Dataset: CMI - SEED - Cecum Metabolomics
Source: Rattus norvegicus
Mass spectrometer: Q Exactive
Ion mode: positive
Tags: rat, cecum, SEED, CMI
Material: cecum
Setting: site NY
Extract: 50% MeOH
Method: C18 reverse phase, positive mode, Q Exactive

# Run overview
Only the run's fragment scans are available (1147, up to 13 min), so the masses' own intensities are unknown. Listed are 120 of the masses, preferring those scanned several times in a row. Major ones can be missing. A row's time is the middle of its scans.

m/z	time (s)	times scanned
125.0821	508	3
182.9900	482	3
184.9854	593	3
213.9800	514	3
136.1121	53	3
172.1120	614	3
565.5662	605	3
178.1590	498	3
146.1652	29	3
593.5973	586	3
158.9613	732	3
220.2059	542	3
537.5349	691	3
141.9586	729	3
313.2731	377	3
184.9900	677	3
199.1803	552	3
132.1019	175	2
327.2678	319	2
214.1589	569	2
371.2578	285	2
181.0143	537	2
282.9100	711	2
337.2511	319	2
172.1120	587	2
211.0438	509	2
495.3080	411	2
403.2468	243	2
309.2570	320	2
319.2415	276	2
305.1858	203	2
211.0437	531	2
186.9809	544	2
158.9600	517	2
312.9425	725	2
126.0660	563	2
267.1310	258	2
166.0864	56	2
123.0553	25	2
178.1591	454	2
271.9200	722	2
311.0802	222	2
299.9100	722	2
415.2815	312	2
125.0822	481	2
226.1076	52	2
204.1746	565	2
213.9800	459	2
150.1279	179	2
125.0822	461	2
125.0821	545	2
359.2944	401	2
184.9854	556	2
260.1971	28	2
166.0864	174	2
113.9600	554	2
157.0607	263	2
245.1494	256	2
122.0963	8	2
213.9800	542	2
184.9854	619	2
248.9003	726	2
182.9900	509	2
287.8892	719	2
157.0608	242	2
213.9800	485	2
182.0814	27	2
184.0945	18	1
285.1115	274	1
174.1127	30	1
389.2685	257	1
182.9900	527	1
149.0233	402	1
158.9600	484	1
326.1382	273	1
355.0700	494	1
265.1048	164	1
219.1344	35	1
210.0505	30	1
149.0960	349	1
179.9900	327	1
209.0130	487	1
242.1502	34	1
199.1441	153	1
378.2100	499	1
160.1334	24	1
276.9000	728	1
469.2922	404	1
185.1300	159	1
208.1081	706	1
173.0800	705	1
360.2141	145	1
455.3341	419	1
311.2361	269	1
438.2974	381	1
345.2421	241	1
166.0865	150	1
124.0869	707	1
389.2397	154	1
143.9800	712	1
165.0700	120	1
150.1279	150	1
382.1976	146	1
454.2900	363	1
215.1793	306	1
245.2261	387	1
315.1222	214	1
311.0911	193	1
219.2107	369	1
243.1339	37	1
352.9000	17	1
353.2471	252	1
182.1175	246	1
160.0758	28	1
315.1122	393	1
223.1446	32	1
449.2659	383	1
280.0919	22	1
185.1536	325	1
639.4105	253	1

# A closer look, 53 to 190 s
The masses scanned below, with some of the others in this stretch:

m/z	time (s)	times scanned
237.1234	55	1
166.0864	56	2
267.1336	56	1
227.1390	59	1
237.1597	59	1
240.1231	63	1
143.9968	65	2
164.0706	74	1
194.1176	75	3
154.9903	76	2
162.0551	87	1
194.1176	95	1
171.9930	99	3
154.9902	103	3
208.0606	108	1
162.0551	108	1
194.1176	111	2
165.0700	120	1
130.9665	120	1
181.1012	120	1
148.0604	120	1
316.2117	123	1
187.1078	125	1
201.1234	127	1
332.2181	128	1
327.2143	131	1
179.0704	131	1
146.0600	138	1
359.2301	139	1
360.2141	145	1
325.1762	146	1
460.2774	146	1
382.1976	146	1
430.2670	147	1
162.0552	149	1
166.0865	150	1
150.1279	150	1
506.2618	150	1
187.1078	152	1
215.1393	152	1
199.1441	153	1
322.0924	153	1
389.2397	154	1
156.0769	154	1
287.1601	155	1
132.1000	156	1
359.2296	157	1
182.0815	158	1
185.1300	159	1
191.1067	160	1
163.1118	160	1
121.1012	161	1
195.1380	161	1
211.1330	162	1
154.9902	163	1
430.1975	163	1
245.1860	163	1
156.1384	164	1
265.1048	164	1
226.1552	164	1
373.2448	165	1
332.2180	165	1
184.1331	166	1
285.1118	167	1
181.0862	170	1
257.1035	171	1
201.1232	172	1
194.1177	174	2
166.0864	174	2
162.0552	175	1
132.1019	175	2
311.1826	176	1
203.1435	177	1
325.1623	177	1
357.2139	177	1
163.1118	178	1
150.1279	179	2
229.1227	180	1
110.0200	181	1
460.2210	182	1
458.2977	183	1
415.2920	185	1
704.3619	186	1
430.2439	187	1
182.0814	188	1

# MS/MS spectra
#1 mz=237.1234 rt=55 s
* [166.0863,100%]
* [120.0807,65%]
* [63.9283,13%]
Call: Tentatively Ala-phe, CC(N)C(=O)NC(Cc1ccccc1)C(=O)O or a related isomer (C12H16N2O3, [M+H]+). Estimated probability 0.52. Class: Carboxylic acids and derivatives.
Peak formulas, by exact mass: 120.0807 C8H10N+; 166.0863 C9H12NO2+ (loss of C3H5NO)

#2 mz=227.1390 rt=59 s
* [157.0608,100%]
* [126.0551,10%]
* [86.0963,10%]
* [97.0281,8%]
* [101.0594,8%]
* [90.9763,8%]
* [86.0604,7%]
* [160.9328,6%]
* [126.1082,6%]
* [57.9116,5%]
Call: Tentatively pentobarbital, CCCC(C)C1(CC)C(=O)NC(=O)NC1=O (C11H18N2O3, [M+H]+). Estimated probability 0.60.
Possible structures for C11H18N2O3 [M+H]+ (probability): pentobarbital, CCCC(C)C1(CC)C(=O)NC(=O)NC1=O, p=0.60; Amobarbital, CCC1(CCC(C)C)C(=O)N=C(O)NC1=O, p=0.14; 5-ethyl-5-pentan-3-yl-1,3-diazinane-2,4,6-trione, CCC(CC)C1(CC)C(=O)NC(=O)NC1=O, p=0.08; other, p=0.18
Peak formulas, by exact mass: 86.0604 C4H8NO+; 86.0963 C5H12N+; 97.0281 C5H5O2+; 101.0594 C5H9O2+; 126.0551 C6H8NO2+; 157.0608 C6H9N2O3+ (loss of C5H10)

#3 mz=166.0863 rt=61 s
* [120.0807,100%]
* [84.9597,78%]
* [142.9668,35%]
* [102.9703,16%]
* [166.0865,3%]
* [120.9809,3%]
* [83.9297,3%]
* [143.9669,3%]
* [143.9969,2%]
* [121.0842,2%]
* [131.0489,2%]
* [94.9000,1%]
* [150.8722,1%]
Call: Tentatively Phenylalanine, NC(Cc1ccccc1)C(=O)O or a related isomer (C9H11NO2, [M+H]+). Some main peaks are unassigned, so the spectrum may be mixed.

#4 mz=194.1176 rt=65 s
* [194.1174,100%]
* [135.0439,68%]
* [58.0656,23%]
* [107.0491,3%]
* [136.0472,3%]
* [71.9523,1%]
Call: Tentatively (4-carboxyphenyl)methyl-trimethylazanium, C[N+](C)(C)Cc1ccc(C(=O)O)cc1 (C11H16NO2, [M]+). Estimated probability 0.58.
Possible structures for C11H16NO2 [M]+ (probability): (4-carboxyphenyl)methyl-trimethylazanium, C[N+](C)(C)Cc1ccc(C(=O)O)cc1, p=0.58; (3-carboxyphenyl)methyl-trimethylazanium, C[N+](C)(C)Cc1cccc(C(=O)O)c1, p=0.06; other, p=0.36
Peak formulas, by exact mass: 58.0656 C3H8N+; 107.0491 C7H7O+ (loss of C4H9NO); 135.0439 C8H7O2+ (loss of C3H9N); 194.1174 C11H16NO2+ precursor

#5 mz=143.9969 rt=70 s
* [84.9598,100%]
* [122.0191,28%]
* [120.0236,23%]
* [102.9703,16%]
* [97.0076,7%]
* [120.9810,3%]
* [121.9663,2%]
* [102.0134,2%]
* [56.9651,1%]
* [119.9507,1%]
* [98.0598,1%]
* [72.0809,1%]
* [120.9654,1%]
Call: Likely inorganic or metal-containing ion. A better scan would help confirm this. Estimated probability 0.78.

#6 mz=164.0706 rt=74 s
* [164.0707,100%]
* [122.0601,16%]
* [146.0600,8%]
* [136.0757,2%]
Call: Ion C9H10NO2+, likely [M+H]+ of C9H9NO2; structure open. Estimated probability 0.81.
Possible structures for C9H9NO2 [M+H]+ (probability): 7-Hydroxy-3,4-dihydrocarbostyril, O=C1CCc2ccc(O)cc2N1, p=0.08; O=C1CCc2cc(O)ccc2N1, p=0.03; O=C1CCc2cccc(O)c2N1, p=0.03; other, p=0.86
Peak formulas, by exact mass: 122.0601 C7H8NO+ (loss of C2H2O); 136.0757 C8H10NO+ (loss of CO); 146.0600 C9H8NO+ (loss of H2O); 164.0707 C9H10NO2+ precursor

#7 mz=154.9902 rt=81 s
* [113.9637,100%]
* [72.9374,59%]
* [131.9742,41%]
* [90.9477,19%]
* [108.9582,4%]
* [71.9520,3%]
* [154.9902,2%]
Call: Likely inorganic or metal-containing ion. Estimated probability 0.80.

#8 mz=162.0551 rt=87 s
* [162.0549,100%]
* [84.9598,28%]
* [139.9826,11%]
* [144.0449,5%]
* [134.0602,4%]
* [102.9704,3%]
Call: Best ion formula, uncertain: C9H8NO2+.

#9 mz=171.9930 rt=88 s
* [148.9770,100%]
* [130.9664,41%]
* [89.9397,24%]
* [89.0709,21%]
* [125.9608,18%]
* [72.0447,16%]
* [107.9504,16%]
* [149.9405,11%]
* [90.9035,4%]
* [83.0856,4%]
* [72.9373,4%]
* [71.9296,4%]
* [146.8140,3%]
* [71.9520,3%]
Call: Likely inorganic or metal-containing ion. Estimated probability 0.80.

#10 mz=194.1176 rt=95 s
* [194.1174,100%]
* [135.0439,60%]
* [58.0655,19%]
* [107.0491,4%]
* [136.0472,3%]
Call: Tentatively (4-carboxyphenyl)methyl-trimethylazanium, C[N+](C)(C)Cc1ccc(C(=O)O)cc1 (C11H16NO2, [M]+). Estimated probability 0.58.
Possible structures for C11H16NO2 [M]+ (probability): (4-carboxyphenyl)methyl-trimethylazanium, C[N+](C)(C)Cc1ccc(C(=O)O)cc1, p=0.58; (3-carboxyphenyl)methyl-trimethylazanium, C[N+](C)(C)Cc1cccc(C(=O)O)c1, p=0.06; other, p=0.36
Peak formulas, by exact mass: 58.0655 C3H8N+; 107.0491 C7H7O+ (loss of C4H9NO); 135.0439 C8H7O2+ (loss of C3H9N); 194.1174 C11H16NO2+ precursor

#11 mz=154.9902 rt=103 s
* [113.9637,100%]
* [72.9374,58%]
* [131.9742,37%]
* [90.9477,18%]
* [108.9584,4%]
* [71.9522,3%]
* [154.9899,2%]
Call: Likely inorganic or metal-containing ion. Estimated probability 0.80.

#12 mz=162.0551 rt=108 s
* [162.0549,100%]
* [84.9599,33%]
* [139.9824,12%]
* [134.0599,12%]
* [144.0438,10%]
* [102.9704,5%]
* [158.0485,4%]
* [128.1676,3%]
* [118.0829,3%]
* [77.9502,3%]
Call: Best ion formula, uncertain: C9H8NO2+.

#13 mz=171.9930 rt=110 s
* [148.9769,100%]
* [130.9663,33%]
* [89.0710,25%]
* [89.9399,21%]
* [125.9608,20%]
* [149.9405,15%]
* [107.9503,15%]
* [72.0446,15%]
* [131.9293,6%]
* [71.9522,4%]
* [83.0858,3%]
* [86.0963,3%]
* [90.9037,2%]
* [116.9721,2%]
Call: Likely inorganic or metal-containing ion. Estimated probability 0.80.

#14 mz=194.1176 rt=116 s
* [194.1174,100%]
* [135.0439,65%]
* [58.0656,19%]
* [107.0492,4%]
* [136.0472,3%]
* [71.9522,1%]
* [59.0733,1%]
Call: Tentatively (4-carboxyphenyl)methyl-trimethylazanium, C[N+](C)(C)Cc1ccc(C(=O)O)cc1 (C11H16NO2, [M]+). Estimated probability 0.58.
Possible structures for C11H16NO2 [M]+ (probability): (4-carboxyphenyl)methyl-trimethylazanium, C[N+](C)(C)Cc1ccc(C(=O)O)cc1, p=0.58; (3-carboxyphenyl)methyl-trimethylazanium, C[N+](C)(C)Cc1cccc(C(=O)O)c1, p=0.06; other, p=0.36
Peak formulas, by exact mass: 58.0656 C3H8N+; 107.0492 C7H7O+ (loss of C4H9NO); 135.0439 C8H7O2+ (loss of C3H9N); 194.1174 C11H16NO2+ precursor

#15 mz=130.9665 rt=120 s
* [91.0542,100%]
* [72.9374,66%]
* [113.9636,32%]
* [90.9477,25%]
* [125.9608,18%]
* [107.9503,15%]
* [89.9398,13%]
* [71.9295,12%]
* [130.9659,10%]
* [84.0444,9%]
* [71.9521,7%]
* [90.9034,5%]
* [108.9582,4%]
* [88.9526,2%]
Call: Likely inorganic or metal-containing ion. Estimated probability 0.80.

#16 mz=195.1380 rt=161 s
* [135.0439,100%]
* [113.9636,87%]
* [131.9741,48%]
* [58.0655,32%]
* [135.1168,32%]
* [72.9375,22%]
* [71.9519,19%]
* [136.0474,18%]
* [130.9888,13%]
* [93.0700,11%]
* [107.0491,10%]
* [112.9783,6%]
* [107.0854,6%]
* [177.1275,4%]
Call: Ion C12H19O2+, likely [M+H]+ of C12H18O2; structure open. Some main peaks are unassigned, so the spectrum may be mixed.

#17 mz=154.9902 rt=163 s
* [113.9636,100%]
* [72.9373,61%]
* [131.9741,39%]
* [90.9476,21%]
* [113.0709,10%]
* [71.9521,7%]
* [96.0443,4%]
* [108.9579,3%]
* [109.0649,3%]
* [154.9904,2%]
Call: Likely inorganic or metal-containing ion. Estimated probability 0.80.

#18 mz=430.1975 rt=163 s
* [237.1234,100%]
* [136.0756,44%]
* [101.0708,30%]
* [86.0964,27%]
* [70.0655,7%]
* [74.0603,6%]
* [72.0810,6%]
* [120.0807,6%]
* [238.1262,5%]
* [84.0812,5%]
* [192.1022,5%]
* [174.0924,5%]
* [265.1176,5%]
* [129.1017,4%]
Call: Likely Thr-Tyr-Phe, CC(O)C(N)C(=O)NC(Cc1ccc(O)cc1)C(=O)NC(Cc1ccccc1)C(=O)O or a close isomer (C22H27N3O6, [M+H]+). Estimated probability 0.73.
Peak formulas, by exact mass: 70.0655 C4H8N+; 72.0810 C4H10N+; 74.0603 C3H8NO+; 84.0812 C5H10N+; 86.0964 C5H12N+; 101.0708 C4H9N2O+; 120.0807 C8H10N+; 129.1017 C6H13N2O+; 136.0756 C8H10NO+; 192.1022 C11H14NO2+; 237.1234 C12H17N2O3+; 265.1176 C13H17N2O4+

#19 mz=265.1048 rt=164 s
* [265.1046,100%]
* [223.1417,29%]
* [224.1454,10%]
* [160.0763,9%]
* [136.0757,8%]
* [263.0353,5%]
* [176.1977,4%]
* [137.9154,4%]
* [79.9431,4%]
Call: Best ion formula, uncertain: C12H18NaO5+. Another ion of the same compound would help confirm this.

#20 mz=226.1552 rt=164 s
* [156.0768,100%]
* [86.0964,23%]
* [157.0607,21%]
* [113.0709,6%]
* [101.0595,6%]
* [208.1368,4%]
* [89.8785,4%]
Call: Best ion formula, uncertain: C11H20N3O2+. Another ion of the same compound would help confirm this. Estimated probability 0.62.
Peak formulas, by exact mass: 86.0964 C5H12N+; 101.0595 C5H9O2+; 113.0709 C5H9N2O+; 156.0768 C6H10N3O2+ (loss of C5H10)

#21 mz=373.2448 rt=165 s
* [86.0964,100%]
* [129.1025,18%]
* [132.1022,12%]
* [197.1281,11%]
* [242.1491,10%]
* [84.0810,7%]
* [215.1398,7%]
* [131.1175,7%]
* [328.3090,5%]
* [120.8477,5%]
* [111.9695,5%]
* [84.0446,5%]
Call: Tentatively Leu-Gln-Ile, CCC(C)C(NC(=O)C(CCC(N)=O)NC(=O)C(N)CC(C)C)C(=O)O or a related isomer (C17H32N4O5, [M+H]+). Estimated probability 0.51.
Peak formulas, by exact mass: 84.0446 C4H6NO+; 84.0810 C5H10N+; 86.0964 C5H12N+; 129.1025 C6H13N2O+; 131.1175 C6H15N2O+; 132.1022 C6H14NO2+; 197.1281 C10H17N2O2+; 215.1398 C10H19N2O3+; 242.1491 C11H20N3O3+

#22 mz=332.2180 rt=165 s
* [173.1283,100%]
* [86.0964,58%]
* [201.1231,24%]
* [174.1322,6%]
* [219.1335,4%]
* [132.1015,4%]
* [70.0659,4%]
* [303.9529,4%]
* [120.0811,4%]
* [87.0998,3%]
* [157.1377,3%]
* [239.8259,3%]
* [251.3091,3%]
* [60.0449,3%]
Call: Ion C15H30N3O5+, likely [M+H]+ of C15H29N3O5; structure open. Estimated probability 0.97. Class: Carboxylic acids and derivatives.
Possible structures for C15H29N3O5 [M+H]+ (probability): Ser-Ile-Ile, CCC(C)C(NC(=O)C(NC(=O)C(N)CO)C(C)CC)C(=O)O, p=0.16; Ser-Ile-Leu, CCC(C)C(NC(=O)C(N)CO)C(=O)NC(CC(C)C)C(=O)O, p=0.10; Ser-Leu-Leu, CC(C)CC(NC(=O)C(CC(C)C)NC(=O)C(N)CO)C(=O)O, p=0.04; Ser-Leu-Ile, CCC(C)C(NC(=O)C(CC(C)C)NC(=O)C(N)CO)C(=O)O, p=0.04; other, p=0.66
Peak formulas, by exact mass: 86.0964 C5H12N+; 132.1015 C6H14NO2+; 173.1283 C8H17N2O2+; 201.1231 C9H17N2O3+; 219.1335 C9H19N2O4+

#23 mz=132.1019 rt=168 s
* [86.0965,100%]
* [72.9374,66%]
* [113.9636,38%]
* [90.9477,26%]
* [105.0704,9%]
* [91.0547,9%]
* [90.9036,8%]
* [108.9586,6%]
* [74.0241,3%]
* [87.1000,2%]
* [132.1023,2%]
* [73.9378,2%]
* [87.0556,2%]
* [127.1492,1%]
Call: Ion C6H14NO2+, likely [M+H]+ of C6H13NO2; structure open. Some main peaks are unassigned, so the spectrum may be mixed.

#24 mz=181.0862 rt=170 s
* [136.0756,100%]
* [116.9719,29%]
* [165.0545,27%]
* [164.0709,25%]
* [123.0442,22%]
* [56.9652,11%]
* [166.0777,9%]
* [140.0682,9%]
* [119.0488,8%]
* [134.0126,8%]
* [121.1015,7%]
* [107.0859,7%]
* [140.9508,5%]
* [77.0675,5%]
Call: Best ion formula, uncertain: C10H13O3+. A better scan would help confirm this. Some main peaks are unassigned, so the spectrum may be mixed.

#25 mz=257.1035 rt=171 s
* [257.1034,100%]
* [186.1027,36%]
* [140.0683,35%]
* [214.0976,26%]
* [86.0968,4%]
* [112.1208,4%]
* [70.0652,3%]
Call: [M+H]+ of C13H12N4O2, probably Lumiflavin, Cc1cc2nc3c(O)nc(=O)nc-3n(C)c2cc1C. Estimated probability 0.81. Class: Pteridines and derivatives.
Possible structures for C13H12N4O2 [M+H]+ (probability): Lumiflavin, Cc1cc2nc3c(O)nc(=O)nc-3n(C)c2cc1C, p=0.81; other, p=0.19
Peak formulas, by exact mass: 70.0652 C4H8N+; 140.0683 C5H8N4O+•; 186.1027 C11H12N3+ (loss of C2HNO2); 214.0976 C12H12N3O+ (loss of HNCO); 257.1034 C13H13N4O2+ precursor

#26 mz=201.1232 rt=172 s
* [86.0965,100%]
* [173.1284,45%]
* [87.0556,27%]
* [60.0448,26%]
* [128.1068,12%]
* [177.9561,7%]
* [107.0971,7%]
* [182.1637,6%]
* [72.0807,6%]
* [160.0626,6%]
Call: Ion C9H17N2O3+, likely [M+H]+ of C9H16N2O3; structure open. Estimated probability 0.86. Class: Carboxylic acids and derivatives.
Possible structures for C9H16N2O3 [M+H]+ (probability): Cyclo-(Ile-Ser), CCC(C)C1NC(=O)C(CO)NC1=O, p=0.21; CC(C)CC1N=C(O)C(CO)N=C1O, p=0.19; other, p=0.60
Peak formulas, by exact mass: 60.0448 C2H6NO+; 72.0807 C4H10N+; 86.0965 C5H12N+; 87.0556 C3H7N2O+; 128.1068 C7H14NO+ (loss of C2H3NO2); 173.1284 C8H17N2O2+ (loss of CO)

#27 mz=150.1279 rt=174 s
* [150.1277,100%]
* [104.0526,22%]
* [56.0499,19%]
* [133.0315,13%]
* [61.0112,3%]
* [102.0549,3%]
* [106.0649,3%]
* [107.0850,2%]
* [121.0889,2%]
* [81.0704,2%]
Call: Best ion formula, uncertain: C10H16N+.

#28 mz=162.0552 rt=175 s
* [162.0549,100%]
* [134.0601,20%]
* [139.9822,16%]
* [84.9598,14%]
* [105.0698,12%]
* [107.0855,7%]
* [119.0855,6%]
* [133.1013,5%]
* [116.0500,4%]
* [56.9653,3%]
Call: Best ion formula, uncertain: C9H8NO2+. A better scan would help confirm this.

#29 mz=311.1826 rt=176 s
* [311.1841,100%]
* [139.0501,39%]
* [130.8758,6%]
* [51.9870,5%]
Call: Best ion formula, uncertain: C15H28NaO5+. A better scan would help confirm this.

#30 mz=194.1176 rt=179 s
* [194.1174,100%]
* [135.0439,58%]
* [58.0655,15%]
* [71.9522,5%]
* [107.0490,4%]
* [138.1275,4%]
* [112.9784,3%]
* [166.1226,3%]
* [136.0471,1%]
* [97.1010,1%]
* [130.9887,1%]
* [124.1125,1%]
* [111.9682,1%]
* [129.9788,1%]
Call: Tentatively (4-carboxyphenyl)methyl-trimethylazanium, C[N+](C)(C)Cc1ccc(C(=O)O)cc1 (C11H16NO2, [M]+). Estimated probability 0.56.
Possible structures for C11H16NO2 [M]+ (probability): (4-carboxyphenyl)methyl-trimethylazanium, C[N+](C)(C)Cc1ccc(C(=O)O)cc1, p=0.56; (3-carboxyphenyl)methyl-trimethylazanium, C[N+](C)(C)Cc1cccc(C(=O)O)c1, p=0.06; other, p=0.38
Peak formulas, by exact mass: 58.0655 C3H8N+; 107.0490 C7H7O+ (loss of C4H9NO); 135.0439 C8H7O2+ (loss of C3H9N); 138.1275 C9H16N+ (loss of C2O2); 166.1226 C10H16NO+ (loss of CO); 194.1174 C11H16NO2+ precursor

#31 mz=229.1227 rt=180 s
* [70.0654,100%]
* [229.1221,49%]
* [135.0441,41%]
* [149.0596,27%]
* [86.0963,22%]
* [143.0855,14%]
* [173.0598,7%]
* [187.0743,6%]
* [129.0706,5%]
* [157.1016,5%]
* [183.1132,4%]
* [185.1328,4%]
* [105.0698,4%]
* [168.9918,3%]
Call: Small ions: 143.0855 C11H11+, 86.0963 C5H12N+, 70.0654 C4H8N+.

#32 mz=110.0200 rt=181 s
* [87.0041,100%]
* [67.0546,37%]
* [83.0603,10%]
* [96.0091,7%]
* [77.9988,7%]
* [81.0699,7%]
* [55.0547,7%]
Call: Likely inorganic or metal-containing ion. A better scan would help confirm this. Estimated probability 0.90.

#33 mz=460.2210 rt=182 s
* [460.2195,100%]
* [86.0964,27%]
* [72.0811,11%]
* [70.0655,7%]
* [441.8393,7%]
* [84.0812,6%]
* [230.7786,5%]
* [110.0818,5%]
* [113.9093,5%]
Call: Tentatively Dicoumaroyl Spermidine, O=C(C=Cc1ccc(O)cc1)NCCCCNCCCNC(=O)C=Cc1ccc(O)cc1 or a related isomer (C25H31N3O4, [M+Na]+). Another ion of the same compound would help confirm this. Estimated probability 0.59.
Peak formulas, by exact mass: 70.0655 C4H8N+; 72.0811 C4H10N+; 84.0812 C5H10N+; 86.0964 C5H12N+; 460.2195 C25H31N3NaO4+ precursor

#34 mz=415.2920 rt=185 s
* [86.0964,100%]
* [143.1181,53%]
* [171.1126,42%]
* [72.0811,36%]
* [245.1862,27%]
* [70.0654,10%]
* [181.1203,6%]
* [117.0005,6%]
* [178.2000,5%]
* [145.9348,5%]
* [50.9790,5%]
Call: Tentatively CC(C)CC(NC(=O)C(CC(C)C)NC(=O)C(NC(=O)C(C)N)C(C)C)C(=O)O or a related isomer (C20H38N4O5, [M+H]+). Estimated probability 0.51. Class: Polypeptides.
Peak formulas, by exact mass: 70.0654 C4H8N+; 72.0811 C4H10N+; 86.0964 C5H12N+; 143.1181 C7H15N2O+; 171.1126 C8H15N2O2+; 245.1862 C12H25N2O3+

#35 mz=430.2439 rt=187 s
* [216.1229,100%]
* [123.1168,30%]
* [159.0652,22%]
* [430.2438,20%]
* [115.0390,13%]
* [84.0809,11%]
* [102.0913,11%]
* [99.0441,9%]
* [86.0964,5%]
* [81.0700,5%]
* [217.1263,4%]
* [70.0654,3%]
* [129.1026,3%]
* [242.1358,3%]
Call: [M+H]+ of C21H35NO8, probably COC(=O)CCC(=O)OCCN1C(C)(C)CC(OC(=O)CCC(=O)OC)CC1(C)C. Estimated probability 0.77. Class: Carboxylic acids and derivatives.
Possible structures for C21H35NO8 [M+H]+ (probability): COC(=O)CCC(=O)OCCN1C(C)(C)CC(OC(=O)CCC(=O)OC)CC1(C)C, p=0.77; other, p=0.23
Peak formulas, by exact mass: 81.0700 C6H9+; 84.0809 C5H10N+ tetrahydropyridinium (piperidine type); 86.0964 C5H12N+; 99.0441 C5H7O2+; 102.0913 C5H12NO+; 115.0390 C5H7O3+; 123.1168 C9H15+; 159.0652 C7H11O4+; 216.1229 C10H18NO4+; 430.2438 C21H36NO8+ precursor

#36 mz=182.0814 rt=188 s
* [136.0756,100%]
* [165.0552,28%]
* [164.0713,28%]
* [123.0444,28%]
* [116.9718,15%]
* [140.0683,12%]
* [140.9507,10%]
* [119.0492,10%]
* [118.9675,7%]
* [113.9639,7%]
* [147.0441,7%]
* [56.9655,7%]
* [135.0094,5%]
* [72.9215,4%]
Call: Ion C9H12NO3+, likely [M+H]+ of C9H11NO3; structure open. Estimated probability 0.84.
Possible structures for C9H11NO3 [M+H]+ (probability): Tyrosine, NC(Cc1ccc(O)cc1)C(=O)O, p=0.13; other, p=0.87
Peak formulas, by exact mass: 119.0492 C8H7O+ (loss of CH5NO2); 123.0444 C7H7O2+ (loss of C2H5NO); 136.0756 C8H10NO+ (loss of CH2O2); 147.0441 C9H7O2+ (loss of H2O + NH3); 164.0713 C9H10NO2+ (loss of H2O); 165.0552 C9H9O3+ (loss of NH3)

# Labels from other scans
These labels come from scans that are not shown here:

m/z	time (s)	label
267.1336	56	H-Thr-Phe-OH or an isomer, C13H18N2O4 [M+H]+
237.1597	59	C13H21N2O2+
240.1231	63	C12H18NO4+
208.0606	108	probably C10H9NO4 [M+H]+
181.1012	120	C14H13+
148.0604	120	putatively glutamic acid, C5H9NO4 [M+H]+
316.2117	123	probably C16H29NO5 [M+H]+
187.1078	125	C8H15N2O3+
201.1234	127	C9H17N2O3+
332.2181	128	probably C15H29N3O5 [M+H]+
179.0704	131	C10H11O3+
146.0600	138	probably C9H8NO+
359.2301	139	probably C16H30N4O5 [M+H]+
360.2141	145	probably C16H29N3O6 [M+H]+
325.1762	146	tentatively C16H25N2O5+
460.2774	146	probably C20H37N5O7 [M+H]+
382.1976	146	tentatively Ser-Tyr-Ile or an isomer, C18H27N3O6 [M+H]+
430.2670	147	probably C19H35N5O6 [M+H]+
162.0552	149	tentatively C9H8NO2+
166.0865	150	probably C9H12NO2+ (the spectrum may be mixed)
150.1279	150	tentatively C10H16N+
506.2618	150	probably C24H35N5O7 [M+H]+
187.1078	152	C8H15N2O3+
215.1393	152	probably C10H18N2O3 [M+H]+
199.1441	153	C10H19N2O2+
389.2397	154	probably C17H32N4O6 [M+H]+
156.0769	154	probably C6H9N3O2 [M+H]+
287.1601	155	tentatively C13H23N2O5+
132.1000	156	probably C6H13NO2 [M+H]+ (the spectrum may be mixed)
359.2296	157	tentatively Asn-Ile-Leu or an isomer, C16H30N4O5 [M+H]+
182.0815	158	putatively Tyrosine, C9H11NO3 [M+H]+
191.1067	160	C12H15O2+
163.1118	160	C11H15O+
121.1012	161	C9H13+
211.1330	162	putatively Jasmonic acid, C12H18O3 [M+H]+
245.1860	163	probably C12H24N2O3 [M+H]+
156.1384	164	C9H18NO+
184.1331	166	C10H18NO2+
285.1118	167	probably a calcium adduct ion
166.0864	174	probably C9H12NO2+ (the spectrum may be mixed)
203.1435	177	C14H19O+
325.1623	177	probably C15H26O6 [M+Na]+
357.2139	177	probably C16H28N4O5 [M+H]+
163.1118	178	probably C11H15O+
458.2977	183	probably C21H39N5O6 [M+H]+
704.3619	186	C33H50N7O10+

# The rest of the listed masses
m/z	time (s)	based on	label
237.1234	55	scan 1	tentatively Ala-phe or an isomer, C12H16N2O3 [M+H]+
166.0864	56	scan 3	tentatively Phenylalanine or an isomer, C9H11NO2 [M+H]+ (the spectrum may be mixed)
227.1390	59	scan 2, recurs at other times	tentatively pentobarbital, C11H18N2O3 [M+H]+ (perhaps background, or a peak's tail)
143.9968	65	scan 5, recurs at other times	probably an inorganic or metal-containing ion (perhaps background, or a peak's tail)
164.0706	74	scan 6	probably C9H9NO2 [M+H]+
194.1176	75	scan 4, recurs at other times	tentatively (4-carboxyphenyl)methyl-trimethylazanium, C11H16NO2 [M]+, usually a lab contaminant (perhaps background, or a peak's tail)
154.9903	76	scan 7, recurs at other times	probably an inorganic or metal-containing ion (perhaps background, or a peak's tail)
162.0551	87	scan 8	tentatively C9H8NO2+
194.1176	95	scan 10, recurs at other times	tentatively (4-carboxyphenyl)methyl-trimethylazanium, C11H16NO2 [M]+, usually a lab contaminant (perhaps background, or a peak's tail)
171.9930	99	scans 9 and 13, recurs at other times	probably an inorganic or metal-containing ion (perhaps background, or a peak's tail)
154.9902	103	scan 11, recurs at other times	probably an inorganic or metal-containing ion (perhaps background, or a peak's tail)
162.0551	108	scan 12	tentatively C9H8NO2+
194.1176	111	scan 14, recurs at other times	tentatively (4-carboxyphenyl)methyl-trimethylazanium, C11H16NO2 [M]+, usually a lab contaminant (perhaps background, or a peak's tail)
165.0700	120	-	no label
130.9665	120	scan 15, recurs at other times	probably an inorganic or metal-containing ion (perhaps background, or a peak's tail)
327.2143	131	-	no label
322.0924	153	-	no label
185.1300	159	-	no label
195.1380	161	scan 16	probably C12H18O2 [M+H]+ (the spectrum may be mixed)
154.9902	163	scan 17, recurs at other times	probably an inorganic or metal-containing ion (perhaps background, or a peak's tail)
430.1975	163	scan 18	likely Thr-Tyr-Phe or an isomer, C22H27N3O6 [M+H]+
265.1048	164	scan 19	tentatively C12H18NaO5+
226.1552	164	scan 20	tentatively C11H20N3O2+
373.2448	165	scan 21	tentatively Leu-Gln-Ile or an isomer, C17H32N4O5 [M+H]+
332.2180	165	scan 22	probably C15H29N3O5 [M+H]+
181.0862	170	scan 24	tentatively C10H13O3+ (the spectrum may be mixed)
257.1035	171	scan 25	likely Lumiflavin, C13H12N4O2 [M+H]+
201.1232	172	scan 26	probably C9H16N2O3 [M+H]+
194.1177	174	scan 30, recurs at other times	tentatively (4-carboxyphenyl)methyl-trimethylazanium, C11H16NO2 [M]+, usually a lab contaminant (perhaps background, or a peak's tail)
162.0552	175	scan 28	tentatively C9H8NO2+
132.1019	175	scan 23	probably C6H13NO2 [M+H]+ (the spectrum may be mixed)
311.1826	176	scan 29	tentatively C15H28NaO5+
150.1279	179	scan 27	tentatively C10H16N+
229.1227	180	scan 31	no label
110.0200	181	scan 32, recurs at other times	probably an inorganic or metal-containing ion (perhaps background, or a peak's tail)
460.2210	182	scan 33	tentatively Dicoumaroyl Spermidine or an isomer, C25H31N3O4 [M+Na]+
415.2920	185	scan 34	tentatively CC(C)CC(NC(=O)C(CC(C)C)NC(=O)C(NC(=O)C(C)N)C(C)C)C(=O)O or an isomer, C20H38N4O5 [M+H]+
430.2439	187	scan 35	likely COC(=O)CCC(=O)OCCN1C(C)(C)CC(OC(=O)CCC(=O)OC)CC1(C)C, C21H35NO8 [M+H]+, usually a lab contaminant
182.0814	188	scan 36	probably C9H11NO3 [M+H]+